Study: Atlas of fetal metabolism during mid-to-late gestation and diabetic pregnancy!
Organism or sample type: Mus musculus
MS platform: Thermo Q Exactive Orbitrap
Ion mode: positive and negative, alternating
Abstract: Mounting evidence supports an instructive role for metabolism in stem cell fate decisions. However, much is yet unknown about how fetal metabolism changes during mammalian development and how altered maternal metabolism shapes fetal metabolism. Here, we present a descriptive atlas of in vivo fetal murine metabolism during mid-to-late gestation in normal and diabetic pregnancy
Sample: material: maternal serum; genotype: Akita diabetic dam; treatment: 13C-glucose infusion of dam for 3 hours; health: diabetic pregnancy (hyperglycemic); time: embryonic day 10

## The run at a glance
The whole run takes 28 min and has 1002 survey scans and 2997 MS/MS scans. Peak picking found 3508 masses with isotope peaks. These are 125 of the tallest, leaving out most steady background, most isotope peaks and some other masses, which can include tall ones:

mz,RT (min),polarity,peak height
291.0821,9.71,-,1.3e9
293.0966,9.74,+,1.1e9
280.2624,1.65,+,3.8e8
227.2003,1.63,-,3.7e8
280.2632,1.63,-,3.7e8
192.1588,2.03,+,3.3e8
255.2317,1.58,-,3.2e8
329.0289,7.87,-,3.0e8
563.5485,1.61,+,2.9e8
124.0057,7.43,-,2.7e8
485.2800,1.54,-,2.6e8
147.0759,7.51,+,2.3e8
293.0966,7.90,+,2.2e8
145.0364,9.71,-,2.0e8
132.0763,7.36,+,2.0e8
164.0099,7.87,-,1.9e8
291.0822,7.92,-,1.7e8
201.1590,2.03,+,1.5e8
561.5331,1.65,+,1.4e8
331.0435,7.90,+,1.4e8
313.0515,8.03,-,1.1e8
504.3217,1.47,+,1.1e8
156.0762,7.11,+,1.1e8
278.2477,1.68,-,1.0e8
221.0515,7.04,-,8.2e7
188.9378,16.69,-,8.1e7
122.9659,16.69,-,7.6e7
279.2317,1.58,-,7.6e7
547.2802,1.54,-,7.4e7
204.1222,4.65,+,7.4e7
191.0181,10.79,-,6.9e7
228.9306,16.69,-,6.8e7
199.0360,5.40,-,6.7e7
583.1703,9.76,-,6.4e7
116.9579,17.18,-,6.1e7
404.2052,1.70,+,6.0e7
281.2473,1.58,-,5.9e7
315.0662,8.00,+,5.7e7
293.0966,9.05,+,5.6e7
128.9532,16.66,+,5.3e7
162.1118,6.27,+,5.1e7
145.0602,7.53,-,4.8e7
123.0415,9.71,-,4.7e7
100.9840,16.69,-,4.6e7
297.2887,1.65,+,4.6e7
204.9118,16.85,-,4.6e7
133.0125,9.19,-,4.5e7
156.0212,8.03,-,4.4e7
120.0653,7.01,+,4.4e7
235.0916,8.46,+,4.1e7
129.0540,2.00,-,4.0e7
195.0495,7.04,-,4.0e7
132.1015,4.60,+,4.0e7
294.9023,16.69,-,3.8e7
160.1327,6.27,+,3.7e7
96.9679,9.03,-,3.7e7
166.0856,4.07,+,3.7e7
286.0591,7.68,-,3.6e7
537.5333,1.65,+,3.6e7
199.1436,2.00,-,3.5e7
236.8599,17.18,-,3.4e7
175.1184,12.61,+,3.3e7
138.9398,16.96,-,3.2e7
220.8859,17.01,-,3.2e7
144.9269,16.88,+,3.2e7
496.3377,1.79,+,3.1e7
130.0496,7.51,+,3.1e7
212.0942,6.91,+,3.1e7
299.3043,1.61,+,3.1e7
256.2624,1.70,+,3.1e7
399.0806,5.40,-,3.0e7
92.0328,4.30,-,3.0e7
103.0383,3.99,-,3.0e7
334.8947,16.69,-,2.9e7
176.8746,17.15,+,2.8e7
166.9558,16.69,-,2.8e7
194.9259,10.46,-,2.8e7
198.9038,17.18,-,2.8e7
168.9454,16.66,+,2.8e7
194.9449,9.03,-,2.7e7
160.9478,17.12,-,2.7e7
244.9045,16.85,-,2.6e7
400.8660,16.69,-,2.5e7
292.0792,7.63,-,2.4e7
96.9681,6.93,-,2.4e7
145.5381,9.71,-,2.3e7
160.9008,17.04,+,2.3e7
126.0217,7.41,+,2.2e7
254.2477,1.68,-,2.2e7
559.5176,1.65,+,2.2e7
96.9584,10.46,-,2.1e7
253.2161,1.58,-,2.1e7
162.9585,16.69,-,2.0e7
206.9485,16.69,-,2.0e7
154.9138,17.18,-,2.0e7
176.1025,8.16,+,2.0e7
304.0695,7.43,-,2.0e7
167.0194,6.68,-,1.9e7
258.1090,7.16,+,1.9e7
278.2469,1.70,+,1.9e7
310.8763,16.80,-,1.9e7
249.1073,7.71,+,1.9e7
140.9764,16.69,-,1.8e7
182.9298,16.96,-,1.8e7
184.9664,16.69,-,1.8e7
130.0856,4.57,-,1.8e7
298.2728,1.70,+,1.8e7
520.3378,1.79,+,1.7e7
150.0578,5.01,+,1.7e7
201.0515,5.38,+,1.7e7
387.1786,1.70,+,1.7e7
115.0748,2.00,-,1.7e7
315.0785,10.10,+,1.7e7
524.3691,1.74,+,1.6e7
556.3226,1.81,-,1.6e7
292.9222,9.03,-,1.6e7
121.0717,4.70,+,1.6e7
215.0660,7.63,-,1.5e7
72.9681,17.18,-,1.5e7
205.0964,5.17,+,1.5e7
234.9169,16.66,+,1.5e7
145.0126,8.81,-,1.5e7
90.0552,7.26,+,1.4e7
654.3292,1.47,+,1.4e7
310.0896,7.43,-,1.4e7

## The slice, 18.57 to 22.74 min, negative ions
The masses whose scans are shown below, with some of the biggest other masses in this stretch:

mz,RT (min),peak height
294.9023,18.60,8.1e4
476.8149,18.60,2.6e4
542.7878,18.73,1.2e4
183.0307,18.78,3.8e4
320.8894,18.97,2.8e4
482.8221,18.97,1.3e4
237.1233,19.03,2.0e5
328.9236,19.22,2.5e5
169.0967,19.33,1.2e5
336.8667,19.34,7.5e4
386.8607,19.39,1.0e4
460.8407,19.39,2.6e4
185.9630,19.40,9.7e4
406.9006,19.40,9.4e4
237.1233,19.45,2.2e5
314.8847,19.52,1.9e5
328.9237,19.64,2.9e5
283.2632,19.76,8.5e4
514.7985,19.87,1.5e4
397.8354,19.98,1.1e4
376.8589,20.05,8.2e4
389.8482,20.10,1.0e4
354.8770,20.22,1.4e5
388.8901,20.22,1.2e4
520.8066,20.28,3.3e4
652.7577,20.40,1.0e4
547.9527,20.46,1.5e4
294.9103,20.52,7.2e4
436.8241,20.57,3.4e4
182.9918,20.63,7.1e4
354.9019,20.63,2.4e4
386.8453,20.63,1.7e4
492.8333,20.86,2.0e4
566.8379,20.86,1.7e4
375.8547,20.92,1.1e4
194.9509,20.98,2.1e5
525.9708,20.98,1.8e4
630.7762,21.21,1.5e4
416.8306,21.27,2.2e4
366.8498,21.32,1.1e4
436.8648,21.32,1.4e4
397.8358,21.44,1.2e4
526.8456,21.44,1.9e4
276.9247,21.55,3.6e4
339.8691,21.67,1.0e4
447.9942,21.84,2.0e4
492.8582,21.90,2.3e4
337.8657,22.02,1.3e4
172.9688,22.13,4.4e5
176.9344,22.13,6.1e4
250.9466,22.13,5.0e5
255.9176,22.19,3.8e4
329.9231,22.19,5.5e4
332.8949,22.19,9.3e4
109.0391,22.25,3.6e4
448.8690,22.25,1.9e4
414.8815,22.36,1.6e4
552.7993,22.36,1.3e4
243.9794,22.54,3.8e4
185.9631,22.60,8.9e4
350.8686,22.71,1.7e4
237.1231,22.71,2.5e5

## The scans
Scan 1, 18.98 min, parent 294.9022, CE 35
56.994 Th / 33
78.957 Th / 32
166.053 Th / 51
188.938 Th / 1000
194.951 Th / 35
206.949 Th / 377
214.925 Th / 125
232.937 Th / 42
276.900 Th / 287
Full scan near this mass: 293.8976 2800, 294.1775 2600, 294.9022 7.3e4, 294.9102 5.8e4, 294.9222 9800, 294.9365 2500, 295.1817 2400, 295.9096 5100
Likely inorganic or metal-containing ion. (p = 0.80) The spectrum may be mixed.

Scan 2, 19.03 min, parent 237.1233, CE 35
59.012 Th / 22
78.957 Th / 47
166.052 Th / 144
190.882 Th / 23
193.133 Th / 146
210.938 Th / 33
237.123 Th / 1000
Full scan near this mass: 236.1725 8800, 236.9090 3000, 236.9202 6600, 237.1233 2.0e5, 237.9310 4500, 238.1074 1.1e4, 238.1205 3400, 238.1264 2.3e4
Best ion formula, uncertain: C12H17N2O3-. This scan alone may not settle the call. (p = 0.79).
Assigned peaks: 166.052 C8H8NO3- (C4H9N lost); 193.133 C11H17N2O- (CO2 lost); 237.123 C12H17N2O3- precursor

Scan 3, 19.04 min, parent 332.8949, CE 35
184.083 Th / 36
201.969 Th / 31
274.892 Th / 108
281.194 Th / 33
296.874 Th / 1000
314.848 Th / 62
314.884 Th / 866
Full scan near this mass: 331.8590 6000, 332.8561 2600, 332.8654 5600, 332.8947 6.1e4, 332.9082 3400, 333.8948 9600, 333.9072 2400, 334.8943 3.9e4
Likely inorganic or metal-containing ion. (p = 0.80)

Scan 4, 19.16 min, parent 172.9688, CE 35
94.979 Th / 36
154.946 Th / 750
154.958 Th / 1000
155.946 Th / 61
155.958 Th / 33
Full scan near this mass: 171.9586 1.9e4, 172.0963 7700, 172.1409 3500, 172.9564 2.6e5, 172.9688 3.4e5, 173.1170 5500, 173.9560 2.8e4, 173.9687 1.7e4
Likely inorganic or metal-containing ion. (p = 0.80)

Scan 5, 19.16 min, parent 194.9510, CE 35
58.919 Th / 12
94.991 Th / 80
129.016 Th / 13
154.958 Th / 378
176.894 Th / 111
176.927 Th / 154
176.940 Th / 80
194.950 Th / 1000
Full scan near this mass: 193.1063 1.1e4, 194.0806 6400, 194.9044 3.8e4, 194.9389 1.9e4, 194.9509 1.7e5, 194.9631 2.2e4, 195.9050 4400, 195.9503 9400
Likely inorganic or metal-containing ion. (p = 0.80)

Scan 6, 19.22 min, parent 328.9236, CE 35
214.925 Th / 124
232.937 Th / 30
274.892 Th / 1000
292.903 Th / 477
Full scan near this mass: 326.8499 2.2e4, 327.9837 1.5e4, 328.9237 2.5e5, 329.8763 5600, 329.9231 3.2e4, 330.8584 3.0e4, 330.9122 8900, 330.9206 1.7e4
Likely inorganic or metal-containing ion. (p = 0.80)

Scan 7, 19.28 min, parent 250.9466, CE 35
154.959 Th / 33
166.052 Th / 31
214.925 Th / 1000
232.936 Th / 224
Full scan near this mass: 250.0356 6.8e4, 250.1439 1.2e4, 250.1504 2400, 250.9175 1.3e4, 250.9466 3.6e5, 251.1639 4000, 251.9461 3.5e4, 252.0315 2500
Likely inorganic or metal-containing ion. (p = 0.80)

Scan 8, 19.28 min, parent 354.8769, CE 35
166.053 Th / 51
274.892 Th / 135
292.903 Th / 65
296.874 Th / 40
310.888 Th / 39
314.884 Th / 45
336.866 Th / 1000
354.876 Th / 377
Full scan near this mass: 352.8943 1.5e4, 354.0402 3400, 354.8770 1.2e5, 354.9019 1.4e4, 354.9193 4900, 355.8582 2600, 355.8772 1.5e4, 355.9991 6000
Likely inorganic or metal-containing ion. (p = 0.80)

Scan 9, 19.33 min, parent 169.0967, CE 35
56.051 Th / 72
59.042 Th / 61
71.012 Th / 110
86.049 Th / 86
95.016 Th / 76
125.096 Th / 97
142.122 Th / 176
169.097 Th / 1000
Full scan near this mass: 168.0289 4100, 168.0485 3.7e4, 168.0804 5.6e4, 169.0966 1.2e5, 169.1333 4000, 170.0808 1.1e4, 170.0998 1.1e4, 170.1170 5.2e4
Ion formula C8H13N2O2-; adduct and structure open. This scan alone may not settle the call.

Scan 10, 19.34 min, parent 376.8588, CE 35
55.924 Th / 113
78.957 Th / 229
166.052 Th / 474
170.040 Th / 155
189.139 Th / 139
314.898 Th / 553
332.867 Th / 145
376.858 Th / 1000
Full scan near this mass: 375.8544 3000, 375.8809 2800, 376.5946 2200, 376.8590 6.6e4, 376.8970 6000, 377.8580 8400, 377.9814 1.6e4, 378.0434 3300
Likely inorganic or metal-containing ion. This scan alone may not settle the call. (p = 0.78)

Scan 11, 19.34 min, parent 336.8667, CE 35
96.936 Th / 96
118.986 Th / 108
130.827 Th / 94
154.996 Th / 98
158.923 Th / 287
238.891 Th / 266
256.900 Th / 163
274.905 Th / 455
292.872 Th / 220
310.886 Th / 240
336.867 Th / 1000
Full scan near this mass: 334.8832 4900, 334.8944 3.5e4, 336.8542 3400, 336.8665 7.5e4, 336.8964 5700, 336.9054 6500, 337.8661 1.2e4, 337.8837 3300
Likely inorganic or metal-containing ion. (p = 0.80)

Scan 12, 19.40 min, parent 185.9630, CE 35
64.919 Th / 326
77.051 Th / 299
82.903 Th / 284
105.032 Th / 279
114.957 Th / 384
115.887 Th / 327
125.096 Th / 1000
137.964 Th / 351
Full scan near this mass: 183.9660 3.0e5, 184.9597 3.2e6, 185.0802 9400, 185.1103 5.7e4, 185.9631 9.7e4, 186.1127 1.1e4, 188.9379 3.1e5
Likely inorganic or metal-containing ion. This scan alone may not settle the call. (p = 0.78)

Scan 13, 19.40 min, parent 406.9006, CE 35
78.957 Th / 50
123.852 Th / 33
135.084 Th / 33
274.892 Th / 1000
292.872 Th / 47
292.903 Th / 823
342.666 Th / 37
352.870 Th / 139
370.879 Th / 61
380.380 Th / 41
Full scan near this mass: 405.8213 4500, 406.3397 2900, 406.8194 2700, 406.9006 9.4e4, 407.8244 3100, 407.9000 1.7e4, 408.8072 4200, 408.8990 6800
Likely inorganic or metal-containing ion. (p = 0.80)

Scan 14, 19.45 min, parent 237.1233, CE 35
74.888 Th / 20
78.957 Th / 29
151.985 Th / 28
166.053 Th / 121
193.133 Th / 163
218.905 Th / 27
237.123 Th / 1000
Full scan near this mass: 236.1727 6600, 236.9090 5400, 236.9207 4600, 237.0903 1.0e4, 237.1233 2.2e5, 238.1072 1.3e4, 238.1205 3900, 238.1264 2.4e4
Best ion formula, uncertain: C12H17N2O3-. This scan alone may not settle the call.

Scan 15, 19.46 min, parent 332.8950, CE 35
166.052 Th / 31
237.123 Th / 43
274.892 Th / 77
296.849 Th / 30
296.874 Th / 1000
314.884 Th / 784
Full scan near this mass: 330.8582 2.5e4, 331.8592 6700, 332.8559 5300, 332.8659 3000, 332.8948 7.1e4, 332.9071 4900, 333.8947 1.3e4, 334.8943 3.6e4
Likely inorganic or metal-containing ion. (p = 0.80)

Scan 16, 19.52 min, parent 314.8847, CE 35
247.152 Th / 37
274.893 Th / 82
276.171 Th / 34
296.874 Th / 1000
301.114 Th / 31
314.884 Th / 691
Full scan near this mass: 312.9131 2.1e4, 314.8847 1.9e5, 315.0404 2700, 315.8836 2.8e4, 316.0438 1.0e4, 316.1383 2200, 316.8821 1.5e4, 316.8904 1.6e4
Likely inorganic or metal-containing ion. (p = 0.65)

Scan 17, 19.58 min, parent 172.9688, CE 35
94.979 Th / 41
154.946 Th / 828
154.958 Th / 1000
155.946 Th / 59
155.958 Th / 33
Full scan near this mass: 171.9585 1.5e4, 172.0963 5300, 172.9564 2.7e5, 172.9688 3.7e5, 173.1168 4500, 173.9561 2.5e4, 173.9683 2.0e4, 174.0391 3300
Likely inorganic or metal-containing ion. (p = 0.80)

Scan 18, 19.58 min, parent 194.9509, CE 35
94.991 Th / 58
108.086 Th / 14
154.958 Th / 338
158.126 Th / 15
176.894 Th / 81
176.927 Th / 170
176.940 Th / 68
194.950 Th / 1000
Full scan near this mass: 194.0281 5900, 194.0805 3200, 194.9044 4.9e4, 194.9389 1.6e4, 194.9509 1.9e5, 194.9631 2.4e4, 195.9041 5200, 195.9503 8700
Likely inorganic or metal-containing ion. (p = 0.80)

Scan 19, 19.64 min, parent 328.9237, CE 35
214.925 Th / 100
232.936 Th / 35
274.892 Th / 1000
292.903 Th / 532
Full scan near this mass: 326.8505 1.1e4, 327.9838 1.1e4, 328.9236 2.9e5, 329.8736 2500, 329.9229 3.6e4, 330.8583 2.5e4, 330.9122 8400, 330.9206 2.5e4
Likely inorganic or metal-containing ion. (p = 0.80)

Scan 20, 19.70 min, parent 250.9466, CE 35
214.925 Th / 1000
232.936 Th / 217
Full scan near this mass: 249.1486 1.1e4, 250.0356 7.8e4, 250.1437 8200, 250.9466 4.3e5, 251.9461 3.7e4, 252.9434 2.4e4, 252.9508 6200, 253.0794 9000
Likely inorganic or metal-containing ion. (p = 0.80)

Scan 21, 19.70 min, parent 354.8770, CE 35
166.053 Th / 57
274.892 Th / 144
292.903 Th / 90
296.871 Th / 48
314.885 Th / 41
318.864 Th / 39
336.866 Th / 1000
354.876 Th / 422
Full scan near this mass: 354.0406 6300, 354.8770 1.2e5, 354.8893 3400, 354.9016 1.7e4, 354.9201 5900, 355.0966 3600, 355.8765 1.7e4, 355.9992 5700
Likely inorganic or metal-containing ion. (p = 0.80)

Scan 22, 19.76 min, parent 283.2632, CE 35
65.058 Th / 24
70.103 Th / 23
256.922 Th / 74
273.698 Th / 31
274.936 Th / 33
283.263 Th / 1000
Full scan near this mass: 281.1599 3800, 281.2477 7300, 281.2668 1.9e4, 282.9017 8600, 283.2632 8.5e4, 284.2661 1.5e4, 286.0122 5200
Ion formula C18H35O2-; adduct and structure open.

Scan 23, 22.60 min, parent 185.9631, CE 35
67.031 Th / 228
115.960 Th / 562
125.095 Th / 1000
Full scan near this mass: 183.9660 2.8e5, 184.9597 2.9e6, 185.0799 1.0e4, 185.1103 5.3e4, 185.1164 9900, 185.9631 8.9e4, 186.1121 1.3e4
Likely inorganic or metal-containing ion. This scan alone may not settle the call. (p = 0.78)

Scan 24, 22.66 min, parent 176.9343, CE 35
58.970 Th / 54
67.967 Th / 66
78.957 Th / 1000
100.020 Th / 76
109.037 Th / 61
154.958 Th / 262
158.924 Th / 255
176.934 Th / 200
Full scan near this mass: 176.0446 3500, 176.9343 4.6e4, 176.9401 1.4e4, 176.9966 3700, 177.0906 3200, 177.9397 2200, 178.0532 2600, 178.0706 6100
Likely inorganic or metal-containing ion. (p = 0.80)

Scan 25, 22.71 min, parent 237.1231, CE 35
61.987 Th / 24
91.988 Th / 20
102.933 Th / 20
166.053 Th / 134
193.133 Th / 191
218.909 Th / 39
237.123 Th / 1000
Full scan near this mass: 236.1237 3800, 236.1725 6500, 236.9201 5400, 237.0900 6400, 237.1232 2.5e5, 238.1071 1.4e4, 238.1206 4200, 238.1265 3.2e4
Best ion formula, uncertain: C12H17N2O3-. This scan alone may not settle the call.

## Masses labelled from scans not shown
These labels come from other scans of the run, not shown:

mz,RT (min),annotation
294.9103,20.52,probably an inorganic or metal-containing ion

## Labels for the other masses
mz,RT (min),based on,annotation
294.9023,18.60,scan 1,probably an inorganic or metal-containing ion
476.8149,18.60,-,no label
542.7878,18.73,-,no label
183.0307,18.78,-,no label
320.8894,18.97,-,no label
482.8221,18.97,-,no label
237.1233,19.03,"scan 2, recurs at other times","tentatively C12H17N2O3- (perhaps background, or a peak's tail)"
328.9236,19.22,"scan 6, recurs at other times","probably an inorganic or metal-containing ion (perhaps background, or a peak's tail)"
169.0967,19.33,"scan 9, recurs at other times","probably C8H13N2O2- (perhaps background, or a peak's tail)"
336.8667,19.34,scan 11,probably an inorganic or metal-containing ion
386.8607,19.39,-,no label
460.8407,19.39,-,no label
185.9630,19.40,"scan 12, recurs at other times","probably an inorganic or metal-containing ion (perhaps background, or a peak's tail)"
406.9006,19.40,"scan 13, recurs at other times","probably an inorganic or metal-containing ion (perhaps background, or a peak's tail)"
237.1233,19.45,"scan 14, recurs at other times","tentatively C12H17N2O3- (perhaps background, or a peak's tail)"
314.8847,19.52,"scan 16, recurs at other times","probably an inorganic or metal-containing ion (perhaps background, or a peak's tail)"
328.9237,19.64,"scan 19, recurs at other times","probably an inorganic or metal-containing ion (perhaps background, or a peak's tail)"
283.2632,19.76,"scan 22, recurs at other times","probably C18H35O2- (perhaps background, or a peak's tail)"
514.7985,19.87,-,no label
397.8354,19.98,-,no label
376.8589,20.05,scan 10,probably an inorganic or metal-containing ion
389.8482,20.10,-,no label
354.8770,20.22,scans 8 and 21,probably an inorganic or metal-containing ion
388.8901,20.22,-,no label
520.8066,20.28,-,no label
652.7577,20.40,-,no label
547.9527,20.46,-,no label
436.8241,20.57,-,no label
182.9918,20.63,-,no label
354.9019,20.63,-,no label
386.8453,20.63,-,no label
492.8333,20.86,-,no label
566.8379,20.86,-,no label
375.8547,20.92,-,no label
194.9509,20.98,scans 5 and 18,probably an inorganic or metal-containing ion
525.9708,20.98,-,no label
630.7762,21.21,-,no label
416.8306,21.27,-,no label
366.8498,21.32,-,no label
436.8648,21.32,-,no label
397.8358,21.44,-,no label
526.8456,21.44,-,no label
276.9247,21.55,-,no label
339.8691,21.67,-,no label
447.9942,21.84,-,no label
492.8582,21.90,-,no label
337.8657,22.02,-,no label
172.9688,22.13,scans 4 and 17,probably an inorganic or metal-containing ion
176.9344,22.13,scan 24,probably an inorganic or metal-containing ion
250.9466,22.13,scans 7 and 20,probably an inorganic or metal-containing ion
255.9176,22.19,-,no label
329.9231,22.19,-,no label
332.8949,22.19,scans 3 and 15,probably an inorganic or metal-containing ion
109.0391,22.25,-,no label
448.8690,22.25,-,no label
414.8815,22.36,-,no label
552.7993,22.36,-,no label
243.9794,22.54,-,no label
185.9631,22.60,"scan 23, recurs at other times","probably an inorganic or metal-containing ion (perhaps background, or a peak's tail)"
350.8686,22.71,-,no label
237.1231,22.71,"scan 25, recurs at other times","tentatively C12H17N2O3- (perhaps background, or a peak's tail)"